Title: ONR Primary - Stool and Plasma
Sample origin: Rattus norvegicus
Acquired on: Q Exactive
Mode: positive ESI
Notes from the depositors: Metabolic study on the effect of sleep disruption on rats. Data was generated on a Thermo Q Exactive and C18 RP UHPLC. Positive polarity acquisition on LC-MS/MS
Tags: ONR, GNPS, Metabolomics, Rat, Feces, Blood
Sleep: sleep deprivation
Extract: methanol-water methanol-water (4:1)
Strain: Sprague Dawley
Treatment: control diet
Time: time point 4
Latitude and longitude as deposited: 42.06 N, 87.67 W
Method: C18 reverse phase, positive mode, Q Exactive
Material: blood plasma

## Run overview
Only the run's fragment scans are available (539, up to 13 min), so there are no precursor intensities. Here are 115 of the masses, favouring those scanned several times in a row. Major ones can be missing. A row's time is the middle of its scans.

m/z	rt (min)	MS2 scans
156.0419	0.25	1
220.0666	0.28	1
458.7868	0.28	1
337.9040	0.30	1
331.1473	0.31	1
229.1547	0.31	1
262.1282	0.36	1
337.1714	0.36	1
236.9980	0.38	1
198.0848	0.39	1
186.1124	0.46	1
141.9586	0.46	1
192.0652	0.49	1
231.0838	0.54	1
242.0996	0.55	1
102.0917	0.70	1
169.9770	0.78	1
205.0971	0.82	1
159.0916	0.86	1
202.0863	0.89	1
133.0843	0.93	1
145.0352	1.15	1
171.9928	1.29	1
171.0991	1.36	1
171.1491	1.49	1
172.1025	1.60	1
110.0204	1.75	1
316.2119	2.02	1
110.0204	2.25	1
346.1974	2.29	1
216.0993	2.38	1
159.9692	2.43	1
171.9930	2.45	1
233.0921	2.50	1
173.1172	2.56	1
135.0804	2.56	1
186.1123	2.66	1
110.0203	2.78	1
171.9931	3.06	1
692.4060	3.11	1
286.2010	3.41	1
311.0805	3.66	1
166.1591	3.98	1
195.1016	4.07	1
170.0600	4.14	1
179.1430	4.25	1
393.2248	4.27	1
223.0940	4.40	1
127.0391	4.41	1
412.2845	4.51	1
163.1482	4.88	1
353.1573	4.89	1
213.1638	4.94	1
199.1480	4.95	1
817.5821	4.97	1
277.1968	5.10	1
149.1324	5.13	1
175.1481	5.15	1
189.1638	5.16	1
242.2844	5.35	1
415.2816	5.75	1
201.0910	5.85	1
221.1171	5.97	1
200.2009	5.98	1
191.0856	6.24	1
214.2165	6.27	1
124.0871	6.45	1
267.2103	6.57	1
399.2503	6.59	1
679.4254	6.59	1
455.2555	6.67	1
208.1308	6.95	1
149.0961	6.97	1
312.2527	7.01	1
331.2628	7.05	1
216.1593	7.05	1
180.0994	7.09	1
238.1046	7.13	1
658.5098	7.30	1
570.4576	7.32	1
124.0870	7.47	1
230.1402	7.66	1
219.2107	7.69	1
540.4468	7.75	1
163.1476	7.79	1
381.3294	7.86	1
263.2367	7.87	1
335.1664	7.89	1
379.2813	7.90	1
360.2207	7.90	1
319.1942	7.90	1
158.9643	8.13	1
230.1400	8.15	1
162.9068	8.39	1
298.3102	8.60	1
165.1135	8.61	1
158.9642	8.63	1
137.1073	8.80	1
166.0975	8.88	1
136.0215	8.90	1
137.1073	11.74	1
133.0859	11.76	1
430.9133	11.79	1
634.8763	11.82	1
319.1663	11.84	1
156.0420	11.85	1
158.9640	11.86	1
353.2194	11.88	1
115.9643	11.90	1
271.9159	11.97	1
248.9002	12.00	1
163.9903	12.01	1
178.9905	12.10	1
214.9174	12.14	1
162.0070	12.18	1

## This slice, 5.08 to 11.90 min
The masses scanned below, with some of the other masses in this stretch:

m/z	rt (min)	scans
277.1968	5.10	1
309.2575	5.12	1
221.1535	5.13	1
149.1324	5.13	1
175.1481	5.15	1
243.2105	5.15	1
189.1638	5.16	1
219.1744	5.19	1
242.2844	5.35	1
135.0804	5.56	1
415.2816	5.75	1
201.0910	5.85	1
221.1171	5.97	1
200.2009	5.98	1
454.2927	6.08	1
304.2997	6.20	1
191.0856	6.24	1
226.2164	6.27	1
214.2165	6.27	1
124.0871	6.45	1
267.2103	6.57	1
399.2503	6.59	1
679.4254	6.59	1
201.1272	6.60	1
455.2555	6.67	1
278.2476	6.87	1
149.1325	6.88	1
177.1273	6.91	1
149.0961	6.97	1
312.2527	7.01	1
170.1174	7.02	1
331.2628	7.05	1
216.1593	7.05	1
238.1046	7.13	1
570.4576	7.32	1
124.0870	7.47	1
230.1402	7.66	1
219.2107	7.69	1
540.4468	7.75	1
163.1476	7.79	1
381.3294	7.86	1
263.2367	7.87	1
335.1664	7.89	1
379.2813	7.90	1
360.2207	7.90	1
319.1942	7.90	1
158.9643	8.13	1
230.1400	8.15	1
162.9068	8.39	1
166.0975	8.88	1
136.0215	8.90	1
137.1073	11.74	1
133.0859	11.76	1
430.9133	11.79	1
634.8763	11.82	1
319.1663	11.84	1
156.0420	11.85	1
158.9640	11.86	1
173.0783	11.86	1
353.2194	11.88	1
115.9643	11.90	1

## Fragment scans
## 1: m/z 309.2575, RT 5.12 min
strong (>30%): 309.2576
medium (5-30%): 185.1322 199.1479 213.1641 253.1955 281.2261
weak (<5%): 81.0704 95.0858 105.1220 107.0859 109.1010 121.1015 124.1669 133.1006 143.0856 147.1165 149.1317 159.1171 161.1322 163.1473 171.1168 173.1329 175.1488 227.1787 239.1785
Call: The ion is C23H33+. (p = 0.96).
Fragment ions: 309.2576 precursor | 281.2261 C21H29+ (C2H4 lost) | 253.1955 C19H25+ (C4H8 lost) | 213.1641 C16H21+ (C7H12 lost) | 199.1479 C15H19+ (C8H14 lost) | 185.1322 C14H17+ (C9H16 lost) | 175.1488 C13H19+ (C10H14 lost) | 173.1329 C13H17+ (C10H16 lost) | 171.1168 C13H15+ (C10H18 lost) | 161.1322 C12H17+ (C11H16 lost) | 159.1171 C12H15+ (C11H18 lost) | 147.1165 C11H15+ (C12H18 lost) | 143.0856 C11H11+ (C12H22 lost) | 133.1006 C10H13+ (C13H20 lost) | 121.1015 C9H13+ (C14H20 lost) | 109.1010 C8H13+ | 107.0859 C8H11+ | 95.0858 C7H11+ | 81.0704 C6H9+

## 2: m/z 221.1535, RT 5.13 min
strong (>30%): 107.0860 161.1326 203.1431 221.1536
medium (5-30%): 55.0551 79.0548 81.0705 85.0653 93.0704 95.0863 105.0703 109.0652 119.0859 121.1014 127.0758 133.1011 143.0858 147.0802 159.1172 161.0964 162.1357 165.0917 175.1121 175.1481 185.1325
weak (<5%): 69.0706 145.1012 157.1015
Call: Ion C14H21O2+, likely [M+H]+ of C14H20O2; structure open. (p = 0.86).
Fragment ions: 221.1536 precursor | 203.1431 C14H19O+ (H2O lost) | 185.1325 C14H17+ (2 H2O lost) | 175.1481 C13H19+ (CH2O2 lost) | 175.1121 C12H15O+ (C2H6O lost) | 165.0917 C10H13O2+ (C4H8 lost) | 161.1326 C12H17+ (C2H4O2 lost) | 161.0964 C11H13O+ (C3H8O lost) | 159.1172 C12H15+ (C2H6O2 lost) | 157.1015 C12H13+ | 147.0802 C10H11O+ (C4H10O lost) | 145.1012 C11H13+ (C3H8O2 lost) | 143.0858 C11H11+ | 133.1011 C10H13+ (C4H8O2 lost) | 127.0758 C7H11O2+ (C7H10 lost) | 121.1014 C9H13+ (C5H8O2 lost) | 119.0859 C9H11+ (C5H10O2 lost) | 109.0652 C7H9O+ (C7H12O lost) | 107.0860 C8H11+ (C6H10O2 lost) | 105.0703 C8H9+ (C6H12O2 lost) | 95.0863 C7H11+ (C7H10O2 lost) | 93.0704 C7H9+ (C7H12O2 lost) | 85.0653 C5H9O+ (C9H12O lost) | 81.0705 C6H9+ (C8H12O2 lost) | 79.0548 C6H7+ (C8H14O2 lost) | 69.0706 C5H9+ (C9H12O2 lost) | 55.0551 C4H7+ (C10H14O2 lost)

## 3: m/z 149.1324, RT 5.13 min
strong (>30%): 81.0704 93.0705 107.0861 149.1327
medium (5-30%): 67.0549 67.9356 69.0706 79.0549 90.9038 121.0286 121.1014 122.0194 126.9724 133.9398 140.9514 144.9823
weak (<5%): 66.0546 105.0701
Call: The ion is C11H17+. (p = 1.00).
Fragment ions: 149.1327 precursor | 121.1014 C9H13+ (C2H4 lost) | 107.0861 C8H11+ (C3H6 lost) | 105.0701 C8H9+ (C3H8 lost) | 93.0705 C7H9+ (C4H8 lost) | 81.0704 C6H9+ (C5H8 lost) | 79.0549 C6H7+ (C5H10 lost) | 69.0706 C5H9+ (C6H8 lost) | 67.0549 C5H7+ (C6H10 lost)

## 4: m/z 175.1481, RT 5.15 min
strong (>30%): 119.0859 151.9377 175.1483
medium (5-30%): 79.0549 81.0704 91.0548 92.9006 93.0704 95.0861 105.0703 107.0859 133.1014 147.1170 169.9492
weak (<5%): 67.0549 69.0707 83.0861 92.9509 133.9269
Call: The ion is C13H19+. (p = 1.00).
Fragment ions: 175.1483 precursor | 147.1170 C11H15+ (C2H4 lost) | 133.1014 C10H13+ (C3H6 lost) | 119.0859 C9H11+ (C4H8 lost) | 107.0859 C8H11+ (C5H8 lost) | 105.0703 C8H9+ (C5H10 lost) | 95.0861 C7H11+ (C6H8 lost) | 93.0704 C7H9+ (C6H10 lost) | 91.0548 C7H7+ (C6H12 lost) | 83.0861 C6H11+ (C7H8 lost) | 81.0704 C6H9+ (C7H10 lost) | 79.0549 C6H7+ (C7H12 lost) | 69.0707 C5H9+ (C8H10 lost) | 67.0549 C5H7+ (C8H12 lost)

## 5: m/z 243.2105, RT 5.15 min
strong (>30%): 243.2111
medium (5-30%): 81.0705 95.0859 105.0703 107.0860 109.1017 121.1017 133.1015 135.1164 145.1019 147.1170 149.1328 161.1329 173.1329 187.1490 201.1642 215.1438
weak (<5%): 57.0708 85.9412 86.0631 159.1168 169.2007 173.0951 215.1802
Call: The ion is C18H27+. (p = 1.00).
Fragment ions: 243.2111 precursor | 215.1802 C16H23+ (C2H4 lost) | 201.1642 C15H21+ (C3H6 lost) | 187.1490 C14H19+ (C4H8 lost) | 173.1329 C13H17+ (C5H10 lost) | 161.1329 C12H17+ (C6H10 lost) | 159.1168 C12H15+ (C6H12 lost) | 149.1328 C11H17+ (C7H10 lost) | 147.1170 C11H15+ (C7H12 lost) | 145.1019 C11H13+ (C7H14 lost) | 135.1164 C10H15+ (C8H12 lost) | 133.1015 C10H13+ (C8H14 lost) | 121.1017 C9H13+ (C9H14 lost) | 109.1017 C8H13+ (C10H14 lost) | 107.0860 C8H11+ (C10H16 lost) | 105.0703 C8H9+ (C10H18 lost) | 95.0859 C7H11+ (C11H16 lost) | 81.0705 C6H9+ (C12H18 lost) | 57.0708 C4H9+ (C14H18 lost)

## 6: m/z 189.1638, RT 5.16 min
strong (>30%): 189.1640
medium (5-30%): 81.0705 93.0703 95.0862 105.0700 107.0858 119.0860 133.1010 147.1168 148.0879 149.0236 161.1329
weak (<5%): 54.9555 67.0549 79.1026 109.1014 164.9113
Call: The ion is C14H21+. (p = 1.00).
Fragment ions: 189.1640 precursor | 161.1329 C12H17+ (C2H4 lost) | 147.1168 C11H15+ (C3H6 lost) | 133.1010 C10H13+ (C4H8 lost) | 119.0860 C9H11+ (C5H10 lost) | 109.1014 C8H13+ (C6H8 lost) | 107.0858 C8H11+ (C6H10 lost) | 105.0700 C8H9+ (C6H12 lost) | 95.0862 C7H11+ (C7H10 lost) | 93.0703 C7H9+ (C7H12 lost) | 81.0705 C6H9+ (C8H12 lost) | 67.0549 C5H7+ (C9H14 lost)

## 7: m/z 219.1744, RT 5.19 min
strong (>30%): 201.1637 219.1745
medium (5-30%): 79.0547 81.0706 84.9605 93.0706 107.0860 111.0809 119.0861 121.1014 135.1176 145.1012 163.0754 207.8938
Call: The ion is C15H23O+. (p = 1.00). Class: Prenol lipids.
Ranked candidates for C15H22O [M+H]+: 46% Turmerone, CC(C)=CC(=O)CC(C)C1=CCC(C)=CC1 | 54% none of these
Fragment ions: 219.1745 precursor | 201.1637 C15H21+ (H2O lost) | 145.1012 C11H13+ (C4H10O lost) | 135.1176 C10H15+ (C5H8O lost) | 121.1014 C9H13+ (C6H10O lost) | 119.0861 C9H11+ (C6H12O lost) | 111.0809 C7H11O+ (C8H12 lost) | 107.0860 C8H11+ (C7H12O lost) | 93.0706 C7H9+ (C8H14O lost) | 81.0706 C6H9+ (C9H14O lost) | 79.0547 C6H7+ (C9H16O lost)

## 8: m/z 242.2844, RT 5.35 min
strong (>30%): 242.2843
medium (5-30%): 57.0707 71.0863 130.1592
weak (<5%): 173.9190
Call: The ion is C16H36N+. (p = 1.00). Class: Organonitrogen compounds.
Fragment ions: 242.2843 precursor | 130.1592 C8H20N+ (C8H16 lost) | 71.0863 C5H11+ (C11H25N lost) | 57.0707 C4H9+ (C12H27N lost)

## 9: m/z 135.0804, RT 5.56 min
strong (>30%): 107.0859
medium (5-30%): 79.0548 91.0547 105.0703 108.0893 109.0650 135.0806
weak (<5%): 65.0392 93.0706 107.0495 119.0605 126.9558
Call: The ion is C9H11O+. (p = 1.00). Class: Benzene and substituted derivatives.
Fragment ions: 135.0806 precursor | 109.0650 C7H9O+ (C2H2 lost) | 107.0859 C8H11+ (CO lost) | 105.0703 C8H9+ (CH2O lost) | 91.0547 C7H7+ (C2H4O lost) | 79.0548 C6H7+ (C3H4O lost)

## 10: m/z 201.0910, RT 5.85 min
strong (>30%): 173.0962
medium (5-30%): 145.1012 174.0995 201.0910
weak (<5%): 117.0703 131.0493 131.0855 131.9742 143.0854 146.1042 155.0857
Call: The ion is C13H13O2+. (p = 0.99).
Fragment ions: 201.0910 precursor | 173.0962 C12H13O+ (CO lost) | 145.1012 C11H13+ (C2O2 lost)

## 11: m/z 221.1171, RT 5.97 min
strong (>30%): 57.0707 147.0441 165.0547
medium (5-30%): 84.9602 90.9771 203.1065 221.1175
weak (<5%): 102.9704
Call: Ion C13H17O3+, likely [M+H]+ of C13H16O3; structure open. (p = 0.99). Class: Cinnamic acids and derivatives.
Ranked candidates for C13H16O3 [M+H]+: 47% 3-(3-tert-butyl-4-hydroxyphenyl)prop-2-enoic acid, CC(C)(C)c1cc(C=CC(=O)O)ccc1O | 6% 3-(4-butoxyphenyl)prop-2-enoic acid, CCCCOc1ccc(C=CC(=O)O)cc1 | 5% 3-(5-tert-butyl-2-hydroxyphenyl)prop-2-enoic acid, CC(C)(C)c1ccc(O)c(C=CC(=O)O)c1 | 4% 3-[4-(2-methylpropoxy)phenyl]prop-2-enoic acid, CC(C)COc1ccc(C=CC(=O)O)cc1 | 38% none of these
Fragment ions: 221.1175 precursor | 203.1065 C13H15O2+ (H2O lost) | 165.0547 C9H9O3+ (C4H8 lost) | 147.0441 C9H7O2+ (C4H10O lost) | 57.0707 C4H9+ (C9H8O3 lost)

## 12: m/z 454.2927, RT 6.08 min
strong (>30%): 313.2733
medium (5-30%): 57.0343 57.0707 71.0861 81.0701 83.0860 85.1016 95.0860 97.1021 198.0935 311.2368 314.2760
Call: [M+H]+ of LPE 16:0, C21H44NO7P (rule-based lipid annotation).
Fragment ions: 313.2733 C19H37O3+ (C2H8NO4P lost) | 97.1021 C7H13+ | 95.0860 C7H11+ | 85.1016 C6H13+ | 83.0860 C6H11+ | 81.0701 C6H9+ | 71.0861 C5H11+ | 57.0707 C4H9+ | 57.0343 C3H5O+

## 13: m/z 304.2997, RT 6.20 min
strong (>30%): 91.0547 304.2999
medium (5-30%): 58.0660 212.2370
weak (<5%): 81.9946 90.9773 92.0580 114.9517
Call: Benzododecinium, CCCCCCCCCCCC[N+](C)(C)Cc1ccccc1 or a close isomer (C21H38N, [M]+). (p = 0.96). Class: Benzene and substituted derivatives.
Fragment ions: 304.2999 precursor | 212.2370 C14H30N+ (C7H8 lost) | 91.0547 C7H7+ | 58.0660 C3H8N+

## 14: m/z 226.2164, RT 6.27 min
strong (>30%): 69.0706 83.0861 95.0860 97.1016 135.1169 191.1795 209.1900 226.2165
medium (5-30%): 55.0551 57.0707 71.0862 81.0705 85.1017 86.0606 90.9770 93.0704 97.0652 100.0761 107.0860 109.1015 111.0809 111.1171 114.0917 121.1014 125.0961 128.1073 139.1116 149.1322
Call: The ion is C14H28NO+. (p = 1.00).
Fragment ions: 226.2165 precursor | 209.1900 C14H25O+ (NH3 lost) | 191.1795 C14H23+ (H2O + NH3 lost) | 149.1322 C11H17+ | 139.1116 C9H15O+ (C5H13N lost) | 128.1073 C7H14NO+ (C7H14 lost) | 125.0961 C8H13O+ (C6H15N lost) | 121.1014 C9H13+ | 114.0917 C6H12NO+ (C8H16 lost) | 111.1171 C8H15+ (C6H13NO lost) | 111.0809 C7H11O+ (C7H17N lost) | 109.1015 C8H13+ (C6H15NO lost) | 107.0860 C8H11+ | 100.0761 C5H10NO+ (C9H18 lost) | 97.1016 C7H13+ (C7H15NO lost) | 97.0652 C6H9O+ (C8H19N lost) | 95.0860 C7H11+ (C7H17NO lost) | 93.0704 C7H9+ | 86.0606 C4H8NO+ (C10H20 lost) | 85.1017 C6H13+ (C8H15NO lost) | 83.0861 C6H11+ (C8H17NO lost) | 81.0705 C6H9+ (C8H19NO lost) | 71.0862 C5H11+ (C9H17NO lost) | 69.0706 C5H9+ (C9H19NO lost) | 57.0707 C4H9+ (C10H19NO lost) | 55.0551 C4H7+ (C10H21NO lost)

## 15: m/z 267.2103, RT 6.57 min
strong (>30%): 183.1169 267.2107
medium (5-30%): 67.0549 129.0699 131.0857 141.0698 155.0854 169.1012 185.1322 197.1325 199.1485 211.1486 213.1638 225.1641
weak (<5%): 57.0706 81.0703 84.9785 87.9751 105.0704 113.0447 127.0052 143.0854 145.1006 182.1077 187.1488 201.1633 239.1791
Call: The ion is C20H27+. (p = 0.97).
Ranked candidates for C20H28O [M+H-H2O]+: 22% Dehydroabietal, CC(C)c1ccc2c(c1)CCC1C(C)(C=O)CCCC21C | 78% none of these
Fragment ions: 267.2107 precursor | 239.1791 C18H23+ (C2H4 lost) | 225.1641 C17H21+ (C3H6 lost) | 213.1638 C16H21+ (C4H6 lost) | 211.1486 C16H19+ (C4H8 lost) | 201.1633 C15H21+ (C5H6 lost) | 199.1485 C15H19+ (C5H8 lost) | 197.1325 C15H17+ (C5H10 lost) | 187.1488 C14H19+ (C6H8 lost) | 185.1322 C14H17+ (C6H10 lost) | 183.1169 C14H15+ (C6H12 lost) | 169.1012 C13H13+ (C7H14 lost) | 155.0854 C12H11+ (C8H16 lost) | 145.1006 C11H13+ (C9H14 lost) | 143.0854 C11H11+ (C9H16 lost) | 141.0698 C11H9+ (C9H18 lost) | 131.0857 C10H11+ (C10H16 lost) | 129.0699 C10H9+ (C10H18 lost) | 105.0704 C8H9+ (C12H18 lost) | 81.0703 C6H9+ (C14H18 lost) | 67.0549 C5H7+ | 57.0706 C4H9+

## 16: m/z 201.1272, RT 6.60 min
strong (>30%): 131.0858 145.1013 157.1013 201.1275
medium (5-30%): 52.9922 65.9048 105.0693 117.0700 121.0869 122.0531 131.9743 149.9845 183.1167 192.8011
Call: The ion is C14H17O+. (p = 1.00).
Ranked candidates for C14H18O2 [M+H-H2O]+: 23% 5-(2,3-dihydro-1H-inden-5-yl)pentanoic acid, O=C(O)CCCCc1ccc2c(c1)CCC2 | 7% 4-(5,6,7,8-tetrahydronaphthalen-2-yl)butanoic acid, O=C(O)CCCc1ccc2c(c1)CCCC2 | 3% 4-(1,2,3,4-tetrahydronaphthalen-1-yl)butanoic acid, O=C(O)CCCC1CCCc2ccccc21 | 67% none of these
Fragment ions: 201.1275 precursor | 183.1167 C14H15+ (H2O lost) | 157.1013 C12H13+ (C2H4O lost) | 145.1013 C11H13+ (C3H4O lost) | 131.0858 C10H11+ (C4H6O lost) | 117.0700 C9H9+ (C5H8O lost) | 105.0693 C8H9+ (C6H8O lost)

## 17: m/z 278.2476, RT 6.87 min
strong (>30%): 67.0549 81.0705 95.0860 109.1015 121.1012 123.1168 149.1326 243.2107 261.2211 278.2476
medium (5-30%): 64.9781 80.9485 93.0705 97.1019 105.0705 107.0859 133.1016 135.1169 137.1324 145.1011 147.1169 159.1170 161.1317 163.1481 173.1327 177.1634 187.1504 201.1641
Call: The ion is C18H32NO+. (p = 0.96).
Fragment ions: 278.2476 precursor | 261.2211 C18H29O+ (NH3 lost) | 243.2107 C18H27+ (H2O + NH3 lost) | 201.1641 C15H21+ | 177.1634 C13H21+ (C5H11NO lost) | 163.1481 C12H19+ (C6H13NO lost) | 149.1326 C11H17+ (C7H15NO lost) | 147.1169 C11H15+ (C7H17NO lost) | 145.1011 C11H13+ | 137.1324 C10H17+ (C8H15NO lost) | 135.1169 C10H15+ (C8H17NO lost) | 133.1016 C10H13+ (C8H19NO lost) | 123.1168 C9H15+ (C9H17NO lost) | 121.1012 C9H13+ (C9H19NO lost) | 109.1015 C8H13+ (C10H19NO lost) | 107.0859 C8H11+ (C10H21NO lost) | 105.0705 C8H9+ (C10H23NO lost) | 97.1019 C7H13+ (C11H19NO lost) | 95.0860 C7H11+ (C11H21NO lost) | 93.0705 C7H9+ (C11H23NO lost) | 81.0705 C6H9+ (C12H23NO lost) | 67.0549 C5H7+

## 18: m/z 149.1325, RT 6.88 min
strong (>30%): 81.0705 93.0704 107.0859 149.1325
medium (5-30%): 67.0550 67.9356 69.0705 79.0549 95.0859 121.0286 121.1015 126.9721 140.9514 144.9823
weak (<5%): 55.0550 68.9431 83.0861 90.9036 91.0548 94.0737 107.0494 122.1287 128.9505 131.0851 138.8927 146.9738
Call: The ion is C11H17+. (p = 1.00).
Fragment ions: 149.1325 precursor | 121.1015 C9H13+ (C2H4 lost) | 107.0859 C8H11+ (C3H6 lost) | 95.0859 C7H11+ (C4H6 lost) | 93.0704 C7H9+ (C4H8 lost) | 91.0548 C7H7+ (C4H10 lost) | 83.0861 C6H11+ (C5H6 lost) | 81.0705 C6H9+ (C5H8 lost) | 79.0549 C6H7+ (C5H10 lost) | 69.0705 C5H9+ (C6H8 lost) | 67.0550 C5H7+ (C6H10 lost) | 55.0550 C4H7+ (C7H10 lost)

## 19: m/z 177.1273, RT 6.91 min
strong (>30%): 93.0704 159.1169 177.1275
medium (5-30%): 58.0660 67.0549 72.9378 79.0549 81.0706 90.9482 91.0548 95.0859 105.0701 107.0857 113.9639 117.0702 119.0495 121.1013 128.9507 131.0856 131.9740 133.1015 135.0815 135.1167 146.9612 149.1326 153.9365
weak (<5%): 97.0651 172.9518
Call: The ion is C12H17O+. (p = 1.00).
Fragment ions: 177.1275 precursor | 159.1169 C12H15+ (H2O lost) | 149.1326 C11H17+ (CO lost) | 135.1167 C10H15+ (C2H2O lost) | 135.0815 C9H11O+ (C3H6 lost) | 133.1015 C10H13+ (C2H4O lost) | 131.0856 C10H11+ (C2H6O lost) | 121.1013 C9H13+ (C3H4O lost) | 119.0495 C8H7O+ (C4H10 lost) | 117.0702 C9H9+ (C3H8O lost) | 107.0857 C8H11+ (C4H6O lost) | 105.0701 C8H9+ (C4H8O lost) | 97.0651 C6H9O+ (C6H8 lost) | 95.0859 C7H11+ (C5H6O lost) | 93.0704 C7H9+ (C5H8O lost) | 91.0548 C7H7+ (C5H10O lost) | 81.0706 C6H9+ (C6H8O lost) | 79.0549 C6H7+ (C6H10O lost) | 67.0549 C5H7+ (C7H10O lost)

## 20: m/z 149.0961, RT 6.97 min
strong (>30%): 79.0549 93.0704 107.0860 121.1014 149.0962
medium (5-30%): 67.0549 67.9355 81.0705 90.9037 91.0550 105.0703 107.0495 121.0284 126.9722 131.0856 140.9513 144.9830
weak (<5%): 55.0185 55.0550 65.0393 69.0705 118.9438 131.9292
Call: The ion is C10H13O+. (p = 1.00).
Fragment ions: 149.0962 precursor | 131.0856 C10H11+ (H2O lost) | 121.1014 C9H13+ (CO lost) | 107.0860 C8H11+ (C2H2O lost) | 107.0495 C7H7O+ (C3H6 lost) | 105.0703 C8H9+ (C2H4O lost) | 93.0704 C7H9+ (C3H4O lost) | 91.0550 C7H7+ (C3H6O lost) | 81.0705 C6H9+ (C4H4O lost) | 79.0549 C6H7+ (C4H6O lost) | 69.0705 C5H9+ (C5H4O lost) | 67.0549 C5H7+ (C5H6O lost) | 65.0393 C5H5+ (C5H8O lost) | 55.0550 C4H7+ (C6H6O lost) | 55.0185 C3H3O+ (C7H10 lost)

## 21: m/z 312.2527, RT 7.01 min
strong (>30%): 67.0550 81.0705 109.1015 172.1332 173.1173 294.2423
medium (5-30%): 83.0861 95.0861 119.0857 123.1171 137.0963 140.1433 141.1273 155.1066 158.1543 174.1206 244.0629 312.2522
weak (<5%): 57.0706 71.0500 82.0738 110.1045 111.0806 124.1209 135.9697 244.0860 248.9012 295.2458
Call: The ion is C18H34NO3+. (p = 0.95).
Fragment ions: 312.2522 precursor | 294.2423 C18H32NO2+ (H2O lost) | 173.1173 C9H17O3+ (C9H17N lost) | 172.1332 C9H18NO2+ (C9H16O lost) | 158.1543 C9H20NO+ (C9H14O2 lost) | 155.1066 C9H15O2+ (C9H19NO lost) | 141.1273 C9H17O+ (C9H17NO2 lost) | 140.1433 C9H18N+ (C9H16O3 lost) | 137.0963 C9H13O+ (C9H21NO2 lost) | 123.1171 C9H15+ (C9H19NO3 lost) | 119.0857 C9H11+ | 109.1015 C8H13+ | 95.0861 C7H11+ | 83.0861 C6H11+ | 81.0705 C6H9+ | 67.0550 C5H7+

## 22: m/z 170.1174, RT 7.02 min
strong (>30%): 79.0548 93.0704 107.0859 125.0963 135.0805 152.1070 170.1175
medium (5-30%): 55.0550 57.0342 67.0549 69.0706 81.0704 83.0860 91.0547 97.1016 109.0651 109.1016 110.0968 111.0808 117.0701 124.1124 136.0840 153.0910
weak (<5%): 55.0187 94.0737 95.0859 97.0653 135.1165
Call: The ion is C9H16NO2+. (p = 1.00).
Fragment ions: 170.1175 precursor | 153.0910 C9H13O2+ (NH3 lost) | 152.1070 C9H14NO+ (H2O lost) | 135.0805 C9H11O+ (H2O + NH3 lost) | 125.0963 C8H13O+ (CH3NO lost) | 124.1124 C8H14N+ (CH2O2 lost) | 117.0701 C9H9+ (2 H2O + NH3 lost) | 111.0808 C7H11O+ (C2H5NO lost) | 110.0968 C7H12N+ (C2H4O2 lost) | 109.1016 C8H13+ (CH3NO2 lost) | 109.0651 C7H9O+ (C2H7NO lost) | 107.0859 C8H11+ (CH5NO2 lost) | 97.1016 C7H13+ (C2H3NO2 lost) | 97.0653 C6H9O+ (C3H7NO lost) | 93.0704 C7H9+ (C2H7NO2 lost) | 91.0547 C7H7+ | 83.0860 C6H11+ (C3H5NO2 lost) | 81.0704 C6H9+ (C3H7NO2 lost) | 79.0548 C6H7+ (C3H9NO2 lost) | 69.0706 C5H9+ (C4H7NO2 lost) | 67.0549 C5H7+ (C4H9NO2 lost) | 57.0342 C3H5O+ (C6H11NO lost) | 55.0550 C4H7+ (C5H9NO2 lost) | 55.0187 C3H3O+ (C6H13NO lost)

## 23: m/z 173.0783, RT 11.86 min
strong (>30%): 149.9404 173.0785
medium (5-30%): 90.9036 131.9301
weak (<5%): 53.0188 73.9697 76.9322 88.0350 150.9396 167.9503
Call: Ion formula probably C6H14NaO4+.

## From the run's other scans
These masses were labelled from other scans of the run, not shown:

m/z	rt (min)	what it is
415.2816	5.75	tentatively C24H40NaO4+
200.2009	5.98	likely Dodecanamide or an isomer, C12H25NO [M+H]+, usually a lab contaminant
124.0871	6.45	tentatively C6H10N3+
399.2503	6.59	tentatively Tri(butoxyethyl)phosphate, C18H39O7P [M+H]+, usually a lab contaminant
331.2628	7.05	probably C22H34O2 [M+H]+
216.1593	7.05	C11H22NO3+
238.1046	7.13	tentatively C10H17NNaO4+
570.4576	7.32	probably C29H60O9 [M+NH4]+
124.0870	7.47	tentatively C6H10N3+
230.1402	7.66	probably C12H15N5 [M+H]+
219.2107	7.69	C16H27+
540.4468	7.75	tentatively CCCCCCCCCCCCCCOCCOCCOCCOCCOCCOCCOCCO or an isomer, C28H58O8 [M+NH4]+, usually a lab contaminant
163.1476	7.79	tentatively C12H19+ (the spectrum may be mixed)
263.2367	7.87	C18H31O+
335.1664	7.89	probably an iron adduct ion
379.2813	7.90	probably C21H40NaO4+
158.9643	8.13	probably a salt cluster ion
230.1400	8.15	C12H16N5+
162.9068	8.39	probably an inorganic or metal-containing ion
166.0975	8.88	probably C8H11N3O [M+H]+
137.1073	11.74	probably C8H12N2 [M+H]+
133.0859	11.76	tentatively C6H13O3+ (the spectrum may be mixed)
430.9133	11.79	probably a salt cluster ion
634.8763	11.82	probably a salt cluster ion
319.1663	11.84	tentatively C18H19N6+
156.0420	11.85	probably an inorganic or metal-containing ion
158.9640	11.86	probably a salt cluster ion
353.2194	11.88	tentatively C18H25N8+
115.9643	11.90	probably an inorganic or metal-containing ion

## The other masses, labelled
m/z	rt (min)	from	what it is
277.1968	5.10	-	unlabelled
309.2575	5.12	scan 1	C23H33+
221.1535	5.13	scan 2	probably C14H20O2 [M+H]+
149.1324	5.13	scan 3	C11H17+
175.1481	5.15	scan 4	C13H19+
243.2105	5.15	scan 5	C18H27+
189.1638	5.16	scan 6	C14H21+
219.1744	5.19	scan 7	C15H23O+
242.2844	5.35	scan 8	C16H36N+
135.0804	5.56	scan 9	C9H11O+
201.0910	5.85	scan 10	C13H13O2+
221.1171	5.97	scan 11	probably C13H16O3 [M+H]+
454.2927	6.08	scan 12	LPE 16:0, C21H44NO7P [M+H]+
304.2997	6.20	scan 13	Benzododecinium or an isomer, C21H38N [M]+, usually a lab contaminant
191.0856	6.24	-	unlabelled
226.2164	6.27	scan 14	C14H28NO+
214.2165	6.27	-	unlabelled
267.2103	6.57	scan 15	C20H27+
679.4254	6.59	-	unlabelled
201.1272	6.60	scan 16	C14H17O+
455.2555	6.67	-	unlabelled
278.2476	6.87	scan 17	C18H32NO+
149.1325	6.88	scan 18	C11H17+
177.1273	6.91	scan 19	C12H17O+
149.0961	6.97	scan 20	C10H13O+
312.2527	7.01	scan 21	C18H34NO3+
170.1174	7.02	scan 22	C9H16NO2+
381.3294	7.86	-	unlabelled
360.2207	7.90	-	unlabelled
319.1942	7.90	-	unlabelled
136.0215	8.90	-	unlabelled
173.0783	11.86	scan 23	tentatively C6H14NaO4+